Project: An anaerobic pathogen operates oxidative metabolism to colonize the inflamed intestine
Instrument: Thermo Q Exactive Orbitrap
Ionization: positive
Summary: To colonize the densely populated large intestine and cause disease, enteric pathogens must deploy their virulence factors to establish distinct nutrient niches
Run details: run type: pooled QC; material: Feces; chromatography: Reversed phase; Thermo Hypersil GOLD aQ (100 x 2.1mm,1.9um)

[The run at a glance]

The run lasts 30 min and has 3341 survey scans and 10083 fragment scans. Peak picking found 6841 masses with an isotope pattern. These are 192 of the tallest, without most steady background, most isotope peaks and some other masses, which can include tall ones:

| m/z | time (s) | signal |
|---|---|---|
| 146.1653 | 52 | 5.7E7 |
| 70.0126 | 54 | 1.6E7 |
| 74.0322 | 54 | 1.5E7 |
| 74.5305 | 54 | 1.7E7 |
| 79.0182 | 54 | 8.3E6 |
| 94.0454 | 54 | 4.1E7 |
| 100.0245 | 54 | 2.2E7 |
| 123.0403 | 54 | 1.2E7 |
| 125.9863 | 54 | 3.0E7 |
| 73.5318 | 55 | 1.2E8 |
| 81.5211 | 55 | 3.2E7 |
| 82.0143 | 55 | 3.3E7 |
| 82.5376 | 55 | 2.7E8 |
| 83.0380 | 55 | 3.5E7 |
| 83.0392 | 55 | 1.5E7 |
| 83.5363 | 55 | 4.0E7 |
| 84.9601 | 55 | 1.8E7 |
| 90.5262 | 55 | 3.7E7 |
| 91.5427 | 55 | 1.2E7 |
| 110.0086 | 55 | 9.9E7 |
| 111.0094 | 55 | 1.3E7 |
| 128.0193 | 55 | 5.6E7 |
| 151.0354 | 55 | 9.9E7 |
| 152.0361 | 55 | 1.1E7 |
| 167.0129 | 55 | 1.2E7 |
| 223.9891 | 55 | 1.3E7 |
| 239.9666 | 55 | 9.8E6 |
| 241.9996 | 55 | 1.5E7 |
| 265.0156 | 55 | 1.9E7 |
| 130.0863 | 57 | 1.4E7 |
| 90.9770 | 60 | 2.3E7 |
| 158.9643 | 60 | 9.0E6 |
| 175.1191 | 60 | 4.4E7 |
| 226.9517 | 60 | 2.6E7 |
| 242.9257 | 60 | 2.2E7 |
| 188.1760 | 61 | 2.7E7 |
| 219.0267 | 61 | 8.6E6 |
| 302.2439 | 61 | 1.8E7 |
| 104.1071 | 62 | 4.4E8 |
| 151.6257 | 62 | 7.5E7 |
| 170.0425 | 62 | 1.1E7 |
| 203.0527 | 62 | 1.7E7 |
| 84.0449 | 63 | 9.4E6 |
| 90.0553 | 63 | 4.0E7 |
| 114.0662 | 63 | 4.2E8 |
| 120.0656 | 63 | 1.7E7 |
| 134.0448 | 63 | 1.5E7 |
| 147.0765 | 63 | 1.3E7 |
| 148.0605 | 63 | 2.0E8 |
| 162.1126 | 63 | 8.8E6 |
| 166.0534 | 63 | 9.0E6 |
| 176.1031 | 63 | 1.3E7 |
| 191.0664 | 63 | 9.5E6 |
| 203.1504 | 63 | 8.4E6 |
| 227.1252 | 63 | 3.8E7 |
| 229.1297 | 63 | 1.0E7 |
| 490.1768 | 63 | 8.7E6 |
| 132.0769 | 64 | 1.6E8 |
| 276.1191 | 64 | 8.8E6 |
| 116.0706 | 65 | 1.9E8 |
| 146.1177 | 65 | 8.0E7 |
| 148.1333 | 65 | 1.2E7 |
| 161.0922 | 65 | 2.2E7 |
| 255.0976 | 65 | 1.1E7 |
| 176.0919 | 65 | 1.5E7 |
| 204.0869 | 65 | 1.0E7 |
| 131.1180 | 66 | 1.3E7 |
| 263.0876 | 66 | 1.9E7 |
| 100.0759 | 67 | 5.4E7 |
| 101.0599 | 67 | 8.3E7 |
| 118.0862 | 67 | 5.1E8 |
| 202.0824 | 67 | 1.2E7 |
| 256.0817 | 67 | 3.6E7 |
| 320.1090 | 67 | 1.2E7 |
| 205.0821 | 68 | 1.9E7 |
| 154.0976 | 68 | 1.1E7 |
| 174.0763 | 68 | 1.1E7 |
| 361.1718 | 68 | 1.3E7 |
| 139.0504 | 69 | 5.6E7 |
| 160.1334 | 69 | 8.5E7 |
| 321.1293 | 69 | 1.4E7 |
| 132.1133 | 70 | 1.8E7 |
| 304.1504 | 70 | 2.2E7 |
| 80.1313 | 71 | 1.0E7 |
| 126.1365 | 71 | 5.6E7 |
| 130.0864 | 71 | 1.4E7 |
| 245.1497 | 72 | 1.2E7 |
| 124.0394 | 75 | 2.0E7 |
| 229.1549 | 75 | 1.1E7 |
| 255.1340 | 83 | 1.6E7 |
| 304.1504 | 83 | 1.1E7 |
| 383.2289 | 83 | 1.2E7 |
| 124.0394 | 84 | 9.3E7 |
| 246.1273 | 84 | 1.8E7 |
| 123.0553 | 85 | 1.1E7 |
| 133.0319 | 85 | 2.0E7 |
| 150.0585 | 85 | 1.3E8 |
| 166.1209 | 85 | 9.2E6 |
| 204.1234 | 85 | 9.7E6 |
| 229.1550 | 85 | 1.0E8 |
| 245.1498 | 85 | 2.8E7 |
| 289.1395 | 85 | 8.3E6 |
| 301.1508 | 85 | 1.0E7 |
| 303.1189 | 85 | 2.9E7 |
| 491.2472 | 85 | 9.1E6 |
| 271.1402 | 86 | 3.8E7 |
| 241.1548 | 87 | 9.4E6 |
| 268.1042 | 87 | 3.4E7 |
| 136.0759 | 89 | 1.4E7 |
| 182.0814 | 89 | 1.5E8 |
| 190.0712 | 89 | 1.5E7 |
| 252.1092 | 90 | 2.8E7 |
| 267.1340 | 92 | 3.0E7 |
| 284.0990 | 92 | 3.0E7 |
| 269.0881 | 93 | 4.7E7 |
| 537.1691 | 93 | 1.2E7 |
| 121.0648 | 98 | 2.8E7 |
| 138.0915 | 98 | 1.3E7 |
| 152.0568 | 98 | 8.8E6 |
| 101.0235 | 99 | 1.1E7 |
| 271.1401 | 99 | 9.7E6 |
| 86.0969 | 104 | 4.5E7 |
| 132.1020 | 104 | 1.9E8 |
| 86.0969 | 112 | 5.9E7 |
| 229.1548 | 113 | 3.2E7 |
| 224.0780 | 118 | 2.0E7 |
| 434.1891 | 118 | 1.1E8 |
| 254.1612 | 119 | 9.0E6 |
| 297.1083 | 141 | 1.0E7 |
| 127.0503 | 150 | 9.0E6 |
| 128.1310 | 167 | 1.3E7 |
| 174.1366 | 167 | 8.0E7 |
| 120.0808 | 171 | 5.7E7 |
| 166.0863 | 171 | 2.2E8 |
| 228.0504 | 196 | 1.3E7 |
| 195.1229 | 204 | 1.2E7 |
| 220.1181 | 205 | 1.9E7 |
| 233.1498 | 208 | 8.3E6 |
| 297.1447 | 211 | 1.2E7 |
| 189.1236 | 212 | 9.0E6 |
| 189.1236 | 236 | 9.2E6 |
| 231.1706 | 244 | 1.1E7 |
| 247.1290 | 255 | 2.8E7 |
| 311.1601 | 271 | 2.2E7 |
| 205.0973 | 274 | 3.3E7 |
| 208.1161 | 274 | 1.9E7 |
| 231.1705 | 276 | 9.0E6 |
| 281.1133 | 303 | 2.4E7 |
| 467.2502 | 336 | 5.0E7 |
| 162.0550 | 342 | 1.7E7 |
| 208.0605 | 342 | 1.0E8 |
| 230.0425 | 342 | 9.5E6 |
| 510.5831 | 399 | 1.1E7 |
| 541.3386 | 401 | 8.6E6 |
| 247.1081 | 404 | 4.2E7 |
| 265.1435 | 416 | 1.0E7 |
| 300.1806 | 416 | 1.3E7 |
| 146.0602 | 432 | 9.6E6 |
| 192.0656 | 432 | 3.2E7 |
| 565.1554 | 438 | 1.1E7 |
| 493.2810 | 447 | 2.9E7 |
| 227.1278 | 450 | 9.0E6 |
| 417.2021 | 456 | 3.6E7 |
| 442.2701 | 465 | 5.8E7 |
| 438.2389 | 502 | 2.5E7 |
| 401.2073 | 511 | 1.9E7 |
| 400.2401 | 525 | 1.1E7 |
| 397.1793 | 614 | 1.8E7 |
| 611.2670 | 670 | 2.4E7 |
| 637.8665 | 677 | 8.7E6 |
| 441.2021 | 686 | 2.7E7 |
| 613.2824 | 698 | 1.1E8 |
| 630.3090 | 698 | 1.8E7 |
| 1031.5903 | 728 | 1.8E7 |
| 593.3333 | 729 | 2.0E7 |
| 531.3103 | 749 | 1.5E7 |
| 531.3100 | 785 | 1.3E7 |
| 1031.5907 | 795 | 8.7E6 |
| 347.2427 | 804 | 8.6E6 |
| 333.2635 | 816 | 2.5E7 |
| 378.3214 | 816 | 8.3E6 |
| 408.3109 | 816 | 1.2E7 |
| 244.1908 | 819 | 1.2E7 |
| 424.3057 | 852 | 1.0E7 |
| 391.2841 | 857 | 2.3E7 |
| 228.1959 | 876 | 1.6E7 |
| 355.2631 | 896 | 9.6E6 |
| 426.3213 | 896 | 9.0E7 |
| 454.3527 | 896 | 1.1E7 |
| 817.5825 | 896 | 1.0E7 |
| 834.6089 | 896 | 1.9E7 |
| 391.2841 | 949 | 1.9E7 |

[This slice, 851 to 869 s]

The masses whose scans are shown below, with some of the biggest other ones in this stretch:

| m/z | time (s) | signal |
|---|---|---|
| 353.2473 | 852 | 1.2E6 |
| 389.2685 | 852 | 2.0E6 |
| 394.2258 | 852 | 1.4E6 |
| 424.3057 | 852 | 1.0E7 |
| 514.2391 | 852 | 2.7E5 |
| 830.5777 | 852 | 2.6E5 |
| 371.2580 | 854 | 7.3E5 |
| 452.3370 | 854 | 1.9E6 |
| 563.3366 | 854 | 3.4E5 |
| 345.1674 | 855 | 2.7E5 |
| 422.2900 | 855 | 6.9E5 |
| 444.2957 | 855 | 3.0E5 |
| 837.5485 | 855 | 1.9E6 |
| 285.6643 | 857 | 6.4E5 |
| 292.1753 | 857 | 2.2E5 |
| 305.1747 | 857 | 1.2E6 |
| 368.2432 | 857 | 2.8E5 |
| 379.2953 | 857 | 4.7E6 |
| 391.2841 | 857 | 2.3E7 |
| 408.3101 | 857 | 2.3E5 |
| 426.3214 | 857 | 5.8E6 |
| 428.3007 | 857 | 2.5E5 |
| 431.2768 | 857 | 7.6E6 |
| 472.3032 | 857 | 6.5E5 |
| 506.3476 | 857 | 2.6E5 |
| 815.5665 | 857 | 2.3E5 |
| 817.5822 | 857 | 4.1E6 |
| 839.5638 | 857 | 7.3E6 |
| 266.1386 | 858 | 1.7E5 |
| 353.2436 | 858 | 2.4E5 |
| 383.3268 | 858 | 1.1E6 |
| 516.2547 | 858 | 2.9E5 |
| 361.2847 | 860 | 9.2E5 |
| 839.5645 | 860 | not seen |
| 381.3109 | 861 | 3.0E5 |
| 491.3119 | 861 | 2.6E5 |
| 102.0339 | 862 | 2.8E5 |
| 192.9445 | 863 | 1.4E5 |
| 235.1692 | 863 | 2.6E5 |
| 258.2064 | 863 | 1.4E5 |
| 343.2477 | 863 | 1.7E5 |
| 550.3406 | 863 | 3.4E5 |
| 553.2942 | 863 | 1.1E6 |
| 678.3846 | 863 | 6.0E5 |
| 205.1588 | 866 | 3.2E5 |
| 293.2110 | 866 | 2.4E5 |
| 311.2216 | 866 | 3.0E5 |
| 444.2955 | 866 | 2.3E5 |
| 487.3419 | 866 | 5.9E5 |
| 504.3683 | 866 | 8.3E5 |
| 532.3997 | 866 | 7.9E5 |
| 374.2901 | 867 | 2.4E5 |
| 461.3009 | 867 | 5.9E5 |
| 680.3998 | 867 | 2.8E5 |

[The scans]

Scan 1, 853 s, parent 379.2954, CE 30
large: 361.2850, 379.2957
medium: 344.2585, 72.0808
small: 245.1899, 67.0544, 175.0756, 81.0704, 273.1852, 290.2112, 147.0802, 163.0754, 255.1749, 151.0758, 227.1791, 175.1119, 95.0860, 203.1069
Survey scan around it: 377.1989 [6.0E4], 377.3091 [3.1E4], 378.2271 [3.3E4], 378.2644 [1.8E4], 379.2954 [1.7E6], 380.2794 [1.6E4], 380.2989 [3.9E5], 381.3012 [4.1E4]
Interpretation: C22H39N2O3+; most likely C22H38N2O3 as [M+H]+. No structure assigned.
Assigned peaks: 67.0544 C5H7+; 72.0808 C4H10N+; 81.0704 C6H9+; 175.0756 C11H11O2+; 245.1899 C17H25O+; 290.2112 C18H28NO2+ loss of C4H11NO; 344.2585 C22H34NO2+ loss of H2O + NH3; 361.2850 C22H37N2O2+ loss of H2O; 379.2957 C22H39N2O3+ precursor

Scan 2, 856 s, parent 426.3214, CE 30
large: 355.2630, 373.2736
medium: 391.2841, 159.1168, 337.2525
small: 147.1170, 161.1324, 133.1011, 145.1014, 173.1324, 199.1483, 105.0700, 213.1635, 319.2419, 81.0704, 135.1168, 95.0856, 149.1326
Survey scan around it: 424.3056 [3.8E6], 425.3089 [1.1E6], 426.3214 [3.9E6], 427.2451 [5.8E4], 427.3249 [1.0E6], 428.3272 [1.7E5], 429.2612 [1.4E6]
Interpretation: Likely Muricholic acid, CC(CCC(=O)O)C1CCC2C3C(O)C(O)C4CC(O)CCC4(C)C3CCC12C (C24H40O5, [M+NH4]+). Likely class: Steroids and steroid derivatives.
Structure candidates for C24H40O5 [M+NH4]+, most likely first: 72% Muricholic acid, CC(CCC(=O)O)C1CCC2C3C(O)C(O)C4CC(O)CCC4(C)C3CCC12C; 5% CC(CCC(=O)O)C1CCC2C3C(O)CC4CC(O)CCC4(C)C3C(O)CC12C; 23% something else
Assigned peaks: 81.0704 C6H9+; 105.0700 C8H9+; 133.1011 C10H13+; 135.1168 C10H15+; 145.1014 C11H13+; 147.1170 C11H15+; 159.1168 C12H15+; 161.1324 C12H17+; 173.1324 C13H17+; 199.1483 C15H19+; 213.1635 C16H21+; 337.2525 C24H33O+; 355.2630 C24H35O2+; 373.2736 C24H37O3+ loss of 2 H2O + NH3; 391.2841 C24H39O4+ loss of H2O + NH3

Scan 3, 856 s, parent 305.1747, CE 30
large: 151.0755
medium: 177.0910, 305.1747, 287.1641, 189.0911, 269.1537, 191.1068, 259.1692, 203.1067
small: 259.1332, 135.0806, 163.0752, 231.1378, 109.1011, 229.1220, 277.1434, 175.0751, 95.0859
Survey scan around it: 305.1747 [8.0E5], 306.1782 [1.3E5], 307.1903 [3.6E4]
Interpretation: Composition C18H25O4+; not identified further.
Assigned peaks: 95.0859 C7H11+; 109.1011 C8H13+; 135.0806 C9H11O+; 151.0755 C9H11O2+; 163.0752 C10H11O2+; 175.0751 C11H11O2+; 177.0910 C11H13O2+; 189.0911 C12H13O2+; 191.1068 C12H15O2+; 203.1067 C13H15O2+; 229.1220 C15H17O2+ loss of C3H8O2; 231.1378 C15H19O2+ loss of C3H6O2; 259.1332 C16H19O3+ loss of C2H6O; 259.1692 C17H23O2+ loss of CH2O2; 269.1537 C18H21O2+ loss of 2 H2O; 277.1434 C16H21O4+ loss of C2H4; 287.1641 C18H23O3+ loss of H2O; 305.1747 C18H25O4+ precursor

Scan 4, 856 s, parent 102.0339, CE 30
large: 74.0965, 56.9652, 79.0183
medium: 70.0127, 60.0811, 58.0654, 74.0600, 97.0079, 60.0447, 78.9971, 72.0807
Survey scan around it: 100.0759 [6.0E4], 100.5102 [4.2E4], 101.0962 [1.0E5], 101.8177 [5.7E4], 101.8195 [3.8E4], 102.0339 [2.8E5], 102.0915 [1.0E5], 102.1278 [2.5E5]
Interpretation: Formula: undetermined. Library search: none. The spectrum may be mixed.

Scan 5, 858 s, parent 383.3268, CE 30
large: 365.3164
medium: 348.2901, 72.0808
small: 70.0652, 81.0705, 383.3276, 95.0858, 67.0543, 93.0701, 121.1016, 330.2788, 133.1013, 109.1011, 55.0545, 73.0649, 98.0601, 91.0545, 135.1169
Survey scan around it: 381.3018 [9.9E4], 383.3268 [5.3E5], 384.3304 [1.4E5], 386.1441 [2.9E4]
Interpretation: C22H43N2O3+; most likely C22H42N2O3 as [M+H]+. No structure assigned.
Assigned peaks: 70.0652 C4H8N+; 72.0808 C4H10N+; 348.2901 C22H38NO2+ loss of H2O + NH3; 365.3164 C22H41N2O2+ loss of H2O; 383.3276 C22H43N2O3+ precursor

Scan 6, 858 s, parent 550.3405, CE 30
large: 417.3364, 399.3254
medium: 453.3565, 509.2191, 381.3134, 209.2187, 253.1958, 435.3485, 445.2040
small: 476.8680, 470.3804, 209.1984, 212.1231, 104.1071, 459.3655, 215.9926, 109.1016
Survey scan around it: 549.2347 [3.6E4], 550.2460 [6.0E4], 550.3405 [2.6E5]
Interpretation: Composition C27H52NO8S+; not identified further. This scan alone may not settle the call.

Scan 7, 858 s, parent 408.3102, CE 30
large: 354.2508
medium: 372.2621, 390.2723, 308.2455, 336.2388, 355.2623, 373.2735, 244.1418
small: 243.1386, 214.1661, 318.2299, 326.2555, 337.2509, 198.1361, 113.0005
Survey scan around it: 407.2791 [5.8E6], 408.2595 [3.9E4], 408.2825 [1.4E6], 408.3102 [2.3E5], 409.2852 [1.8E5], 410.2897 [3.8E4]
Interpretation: Best ion formula, uncertain: C24H42NO4+. Another ion of the same compound would help confirm this. Some main peaks are unassigned, so the spectrum may be mixed. The spectrum may be mixed.

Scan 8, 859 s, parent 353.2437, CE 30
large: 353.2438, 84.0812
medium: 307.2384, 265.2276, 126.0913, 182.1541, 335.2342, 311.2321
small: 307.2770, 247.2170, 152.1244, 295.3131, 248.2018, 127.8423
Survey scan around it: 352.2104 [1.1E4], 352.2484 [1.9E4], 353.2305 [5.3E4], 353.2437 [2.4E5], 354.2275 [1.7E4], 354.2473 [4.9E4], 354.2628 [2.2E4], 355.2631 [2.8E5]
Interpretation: Best ion formula, uncertain: C19H33N2O4+.
Assigned peaks: 84.0812 C5H10N+; 126.0913 C7H12NO+; 182.1541 C11H20NO+; 265.2276 C16H29N2O+ loss of C3H4O3; 307.2384 C18H31N2O2+ loss of CH2O2; 335.2342 C19H31N2O3+ loss of H2O; 353.2438 C19H33N2O4+ precursor

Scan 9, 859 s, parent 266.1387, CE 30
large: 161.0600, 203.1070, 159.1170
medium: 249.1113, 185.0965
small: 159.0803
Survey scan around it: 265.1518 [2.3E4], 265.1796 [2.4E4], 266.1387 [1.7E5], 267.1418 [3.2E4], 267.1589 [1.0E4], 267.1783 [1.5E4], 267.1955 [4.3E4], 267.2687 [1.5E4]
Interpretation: C14H20NO4+; most likely C14H16O4 as [M+NH4]+. No structure assigned.
Assigned peaks: 159.0803 C11H11O+; 159.1170 C12H15+; 161.0600 C10H9O2+; 185.0965 C13H13O+; 203.1070 C13H15O2+ loss of CH5NO2

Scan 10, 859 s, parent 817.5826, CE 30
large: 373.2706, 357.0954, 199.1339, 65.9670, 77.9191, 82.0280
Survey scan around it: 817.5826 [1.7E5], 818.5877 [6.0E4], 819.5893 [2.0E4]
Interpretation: Comes out with scan 2, and together they fit one molecule, C24H40O5, as [M+NH4]+ there and [2M+H]+ here. The ion is then C48H81O10+.

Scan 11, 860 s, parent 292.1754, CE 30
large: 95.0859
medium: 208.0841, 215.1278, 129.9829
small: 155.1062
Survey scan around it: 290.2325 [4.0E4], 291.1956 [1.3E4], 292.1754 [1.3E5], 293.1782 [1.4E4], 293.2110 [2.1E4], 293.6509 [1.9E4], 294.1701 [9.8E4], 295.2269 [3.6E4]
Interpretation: Best ion formula, uncertain: C13H26NO6+.
Structure candidates for C13H22O6 [M+NH4]+, most likely first: 28% 4,7-diacetyloxyheptyl acetate, CC(=O)OCCCC(CCCOC(C)=O)OC(C)=O; 72% something else
Assigned peaks: 95.0859 C7H11+; 155.1062 C9H15O2+; 215.1278 C11H19O4+ loss of C2H7NO2

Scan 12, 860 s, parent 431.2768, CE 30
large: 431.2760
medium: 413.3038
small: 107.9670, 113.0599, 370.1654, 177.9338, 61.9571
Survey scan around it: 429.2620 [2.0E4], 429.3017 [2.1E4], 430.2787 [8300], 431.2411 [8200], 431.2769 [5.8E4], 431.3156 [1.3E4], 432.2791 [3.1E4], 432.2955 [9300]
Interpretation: Comes out with scan 2, and the two masses fit one molecule, C24H40O5, as [M+NH4]+ there and [M+Na]+ here. So this ion is probably C24H40NaO5+.

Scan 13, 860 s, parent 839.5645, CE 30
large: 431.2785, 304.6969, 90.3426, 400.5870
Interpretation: Best ion formula, uncertain: C48H80NaO10+. This scan alone may not settle the call. Some main peaks are unassigned, so the spectrum may be mixed.

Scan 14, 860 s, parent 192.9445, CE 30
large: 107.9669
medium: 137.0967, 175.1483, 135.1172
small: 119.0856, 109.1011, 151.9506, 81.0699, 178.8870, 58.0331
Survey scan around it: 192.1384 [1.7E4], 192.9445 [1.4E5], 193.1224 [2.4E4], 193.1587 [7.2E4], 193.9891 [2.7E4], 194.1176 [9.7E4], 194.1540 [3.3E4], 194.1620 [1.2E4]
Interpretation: Formula: undetermined. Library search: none.

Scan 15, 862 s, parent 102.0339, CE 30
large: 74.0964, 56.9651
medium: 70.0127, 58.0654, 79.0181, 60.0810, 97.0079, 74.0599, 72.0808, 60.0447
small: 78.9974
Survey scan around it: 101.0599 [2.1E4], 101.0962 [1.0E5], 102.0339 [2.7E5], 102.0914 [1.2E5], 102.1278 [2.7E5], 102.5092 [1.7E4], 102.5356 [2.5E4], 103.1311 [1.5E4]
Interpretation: Formula: undetermined. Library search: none. The spectrum may be mixed.

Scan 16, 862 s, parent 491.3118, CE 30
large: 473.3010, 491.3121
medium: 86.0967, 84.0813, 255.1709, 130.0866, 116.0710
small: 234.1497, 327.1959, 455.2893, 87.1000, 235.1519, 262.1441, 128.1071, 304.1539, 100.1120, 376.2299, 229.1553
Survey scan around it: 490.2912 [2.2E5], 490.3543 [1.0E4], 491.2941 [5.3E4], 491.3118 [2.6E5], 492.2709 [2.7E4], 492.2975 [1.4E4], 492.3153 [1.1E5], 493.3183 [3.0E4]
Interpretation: Mass differences fit H2O to 473.3010. Tentative formulas, best first: C27H43N2O6+ 0.88. Under C27H43N2O6+: assigned product ions: 473.3010 C27H41N2O5+, 327.1959 C21H27O3+, 304.1539 C17H22NO4+, 262.1441 C15H20NO3+, 255.1709 C13H23N2O3+, 234.1497 C14H20NO2+, 229.1553 C11H21N2O3+, 130.0866 C6H12NO2+, 128.1071 C7H14NO+, 116.0710 C5H10NO2+, 100.1120 C6H14N+, 86.0967 C5H12N+, 84.0813 C5H10N+. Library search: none.

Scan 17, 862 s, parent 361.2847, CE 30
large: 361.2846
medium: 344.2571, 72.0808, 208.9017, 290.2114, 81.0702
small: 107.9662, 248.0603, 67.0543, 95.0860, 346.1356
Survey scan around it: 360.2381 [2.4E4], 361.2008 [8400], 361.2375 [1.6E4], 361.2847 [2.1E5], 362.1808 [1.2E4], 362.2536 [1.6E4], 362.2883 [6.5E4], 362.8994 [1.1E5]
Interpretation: Composition C22H37N2O2+; not identified further. This scan alone may not settle the call.

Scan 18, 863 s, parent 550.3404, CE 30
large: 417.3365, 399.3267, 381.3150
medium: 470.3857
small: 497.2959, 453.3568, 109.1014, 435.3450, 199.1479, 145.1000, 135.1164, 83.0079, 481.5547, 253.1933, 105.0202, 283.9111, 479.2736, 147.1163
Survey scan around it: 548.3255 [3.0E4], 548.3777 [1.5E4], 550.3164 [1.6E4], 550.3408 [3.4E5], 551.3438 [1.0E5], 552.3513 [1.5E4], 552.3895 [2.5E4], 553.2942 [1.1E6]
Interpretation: Composition C27H52NO8S+; not identified further.

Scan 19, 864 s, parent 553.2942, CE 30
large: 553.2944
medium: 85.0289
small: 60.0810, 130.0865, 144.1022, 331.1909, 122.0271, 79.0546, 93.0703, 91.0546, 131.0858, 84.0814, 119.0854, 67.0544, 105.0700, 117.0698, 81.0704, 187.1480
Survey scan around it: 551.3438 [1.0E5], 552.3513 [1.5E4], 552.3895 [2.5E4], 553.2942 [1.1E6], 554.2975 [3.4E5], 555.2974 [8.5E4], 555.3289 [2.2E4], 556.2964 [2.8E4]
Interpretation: Tentative formulas, best first: C28H45N2O7S+ 0.72. Under C28H45N2O7S+: assigned ions: 331.1909 C20H27O4+, 187.1480 C14H19+, 144.1022 C7H14NO2+, 131.0858 C10H11+, 130.0865 C6H12NO2+, 122.0271 C3H8NO2S+, 119.0854 C9H11+, 117.0698 C9H9+, 105.0700 C8H9+, 93.0703 C7H9+, 91.0546 C7H7+, 85.0289 C4H5O2+, 84.0814 C5H10N+, 81.0704 C6H9+, 79.0546 C6H7+, 67.0544 C5H7+, 60.0810 C3H10N+. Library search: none.

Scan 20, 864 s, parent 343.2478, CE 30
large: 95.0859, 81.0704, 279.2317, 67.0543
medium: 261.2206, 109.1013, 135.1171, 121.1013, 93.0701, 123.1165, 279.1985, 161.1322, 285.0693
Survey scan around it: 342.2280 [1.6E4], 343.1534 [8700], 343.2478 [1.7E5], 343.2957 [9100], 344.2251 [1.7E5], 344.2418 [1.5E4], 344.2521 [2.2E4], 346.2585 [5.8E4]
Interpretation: C19H35O5+; most likely C19H34O5 as [M+H]+. No structure assigned.
Structure candidates for C19H34O5 [M+H]+, most likely first: 14% 2,2,14,14-tetramethyl-8-oxopentadecanedioic acid, CC(C)(CCCCCC(=O)CCCCCC(C)(C)C(=O)O)C(=O)O; 9% 10-oxononadecanedioic acid, O=C(O)CCCCCCCCC(=O)CCCCCCCCC(=O)O (in silico); 77% something else
Assigned peaks: 67.0543 C5H7+; 81.0704 C6H9+; 93.0701 C7H9+; 95.0859 C7H11+; 109.1013 C8H13+; 121.1013 C9H13+; 123.1165 C9H15+; 135.1171 C10H15+; 161.1322 C12H17+; 261.2206 C18H29O+; 279.2317 C18H31O2+ loss of CH2O2 + H2O

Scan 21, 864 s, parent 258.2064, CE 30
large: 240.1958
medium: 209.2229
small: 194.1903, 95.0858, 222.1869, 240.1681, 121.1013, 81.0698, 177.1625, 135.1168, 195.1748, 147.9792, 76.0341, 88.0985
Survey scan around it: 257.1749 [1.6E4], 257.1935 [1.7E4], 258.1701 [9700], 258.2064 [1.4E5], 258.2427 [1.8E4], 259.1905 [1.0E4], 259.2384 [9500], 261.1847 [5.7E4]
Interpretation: C14H28NO3+; most likely C14H27NO3 as [M+H]+. No structure assigned. Likely class: Fatty Acyls.
Structure candidates for C14H27NO3 [M+H]+, most likely first: 12% 14-amino-14-oxotetradecanoic acid, NC(=O)CCCCCCCCCCCCC(=O)O (in silico); 6% 14-amino-7-oxotetradecanoic acid, NCCCCCCCC(=O)CCCCCC(=O)O; 82% something else
Assigned peaks: 81.0698 C6H9+; 95.0858 C7H11+; 121.1013 C9H13+; 194.1903 C13H24N+ loss of CH2O2 + H2O; 240.1958 C14H26NO2+ loss of H2O

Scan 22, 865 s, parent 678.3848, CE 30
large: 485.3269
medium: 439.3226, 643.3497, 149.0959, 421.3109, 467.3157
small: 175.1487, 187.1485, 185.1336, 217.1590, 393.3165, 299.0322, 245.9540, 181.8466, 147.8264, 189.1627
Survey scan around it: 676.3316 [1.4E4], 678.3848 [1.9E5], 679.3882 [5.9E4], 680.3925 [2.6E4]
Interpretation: C36H56NO11+; most likely C36H52O11 as [M+NH4]+. No structure assigned.
Assigned peaks: 149.0959 C10H13O+; 175.1487 C13H19+; 185.1336 C14H17+; 187.1485 C14H19+; 217.1590 C15H21O+; 393.3165 C28H41O+; 421.3109 C29H41O2+; 467.3157 C30H43O4+; 485.3269 C30H45O5+; 643.3497 C36H51O10+ loss of H2O + NH3

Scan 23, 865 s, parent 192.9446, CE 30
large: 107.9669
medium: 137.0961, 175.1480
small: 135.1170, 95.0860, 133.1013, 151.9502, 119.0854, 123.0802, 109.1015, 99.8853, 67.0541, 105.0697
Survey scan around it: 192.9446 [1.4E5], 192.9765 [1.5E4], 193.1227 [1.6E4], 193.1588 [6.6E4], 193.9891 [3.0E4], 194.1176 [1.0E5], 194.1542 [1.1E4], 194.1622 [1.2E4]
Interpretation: Formula: undetermined. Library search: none.

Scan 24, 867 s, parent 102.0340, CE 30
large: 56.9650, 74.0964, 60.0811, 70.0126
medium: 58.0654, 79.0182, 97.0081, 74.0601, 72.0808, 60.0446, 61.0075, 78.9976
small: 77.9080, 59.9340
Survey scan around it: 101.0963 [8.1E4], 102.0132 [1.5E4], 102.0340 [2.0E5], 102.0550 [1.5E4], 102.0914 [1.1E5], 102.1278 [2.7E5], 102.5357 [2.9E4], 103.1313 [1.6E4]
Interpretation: Formula: undetermined. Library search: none. The spectrum may be mixed.

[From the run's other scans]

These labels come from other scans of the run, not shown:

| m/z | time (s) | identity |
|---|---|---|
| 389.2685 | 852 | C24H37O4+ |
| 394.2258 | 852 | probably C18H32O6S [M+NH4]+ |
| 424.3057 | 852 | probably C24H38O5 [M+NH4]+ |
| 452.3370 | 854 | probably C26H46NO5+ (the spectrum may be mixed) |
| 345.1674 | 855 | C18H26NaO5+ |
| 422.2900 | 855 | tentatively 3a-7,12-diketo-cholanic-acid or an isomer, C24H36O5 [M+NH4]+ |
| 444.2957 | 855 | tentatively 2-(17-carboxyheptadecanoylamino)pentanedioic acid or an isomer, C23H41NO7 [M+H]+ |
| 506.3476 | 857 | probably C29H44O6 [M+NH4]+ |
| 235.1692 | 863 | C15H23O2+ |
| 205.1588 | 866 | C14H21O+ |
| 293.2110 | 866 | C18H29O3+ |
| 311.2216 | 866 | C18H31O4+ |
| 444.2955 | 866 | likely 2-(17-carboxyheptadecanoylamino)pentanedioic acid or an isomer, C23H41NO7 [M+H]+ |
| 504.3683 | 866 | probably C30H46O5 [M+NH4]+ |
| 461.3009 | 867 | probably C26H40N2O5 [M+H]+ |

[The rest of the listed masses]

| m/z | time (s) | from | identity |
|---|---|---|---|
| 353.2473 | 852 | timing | probably [M+H-2H2O]+ of the molecule that gives 389.2685 (C24H36O4) |
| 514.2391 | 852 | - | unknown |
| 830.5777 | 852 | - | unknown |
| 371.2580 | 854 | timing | probably [M+H-H2O]+ of the molecule that gives 389.2685 (C24H36O4) |
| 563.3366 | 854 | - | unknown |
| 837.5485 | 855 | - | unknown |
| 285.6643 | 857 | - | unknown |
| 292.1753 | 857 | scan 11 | tentatively C13H26NO6+ |
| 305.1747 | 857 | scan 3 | C18H25O4+ |
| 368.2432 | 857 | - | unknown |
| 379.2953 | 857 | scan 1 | probably C22H38N2O3 [M+H]+ |
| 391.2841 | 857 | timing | probably [M+H-H2O]+ of the molecule that gives 426.3214 (likely Muricholic acid) |
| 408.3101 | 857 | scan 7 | tentatively C24H42NO4+ (the spectrum may be mixed) |
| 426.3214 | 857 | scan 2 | likely Muricholic acid, C24H40O5 [M+NH4]+ |
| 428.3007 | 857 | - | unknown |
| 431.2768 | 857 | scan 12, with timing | probably [M+Na]+ of the molecule that gives 426.3214 (likely Muricholic acid) |
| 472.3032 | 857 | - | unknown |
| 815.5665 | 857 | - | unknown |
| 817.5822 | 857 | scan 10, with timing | probably [2M+H]+ of the molecule that gives 426.3214 (likely Muricholic acid) |
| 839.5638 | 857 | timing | probably [2M+Na]+ of the molecule that gives 426.3214 (likely Muricholic acid) |
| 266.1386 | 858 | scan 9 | probably C14H16O4 [M+NH4]+ |
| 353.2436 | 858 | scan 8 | tentatively C19H33N2O4+ |
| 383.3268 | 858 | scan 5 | probably C22H42N2O3 [M+H]+ |
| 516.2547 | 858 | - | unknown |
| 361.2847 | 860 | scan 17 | probably C22H37N2O2+ |
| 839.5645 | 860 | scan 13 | tentatively C48H80NaO10+ (the spectrum may be mixed) (not in the survey scan, so doubtful) |
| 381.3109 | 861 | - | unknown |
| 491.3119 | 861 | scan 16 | unknown |
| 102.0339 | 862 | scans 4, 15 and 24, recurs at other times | unknown (perhaps background, or a peak's tail) |
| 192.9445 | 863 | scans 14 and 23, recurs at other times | unknown (perhaps background, or a peak's tail) |
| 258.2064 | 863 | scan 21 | probably C14H27NO3 [M+H]+ |
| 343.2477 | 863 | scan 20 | probably C19H34O5 [M+H]+ |
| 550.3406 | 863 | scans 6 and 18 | probably C27H52NO8S+ |
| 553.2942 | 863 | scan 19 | unknown |
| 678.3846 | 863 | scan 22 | probably C36H52O11 [M+NH4]+ |
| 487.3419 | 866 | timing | probably [M+H]+ of the molecule that gives 504.3683 (C30H46O5) |
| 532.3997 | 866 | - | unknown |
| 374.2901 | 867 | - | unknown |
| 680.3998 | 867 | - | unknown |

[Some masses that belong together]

- At 852 s, 3 masses probably come from one molecule, C24H36O4: 389.2685 [M+H]+, 371.2580 [M+H-H2O]+ and 353.2473 [M+H-2H2O]+.
- At 857 s, 5 masses probably come from one molecule, likely Muricholic acid (C24H40O5): 426.3214 [M+NH4]+, 431.2768 [M+Na]+, 391.2841 [M+H-H2O]+, 817.5822 [2M+H]+ and 839.5638 [2M+Na]+.
- At 866 s, 2 masses probably come from one molecule, C30H46O5: 504.3683 [M+NH4]+ and 487.3419 [M+H]+.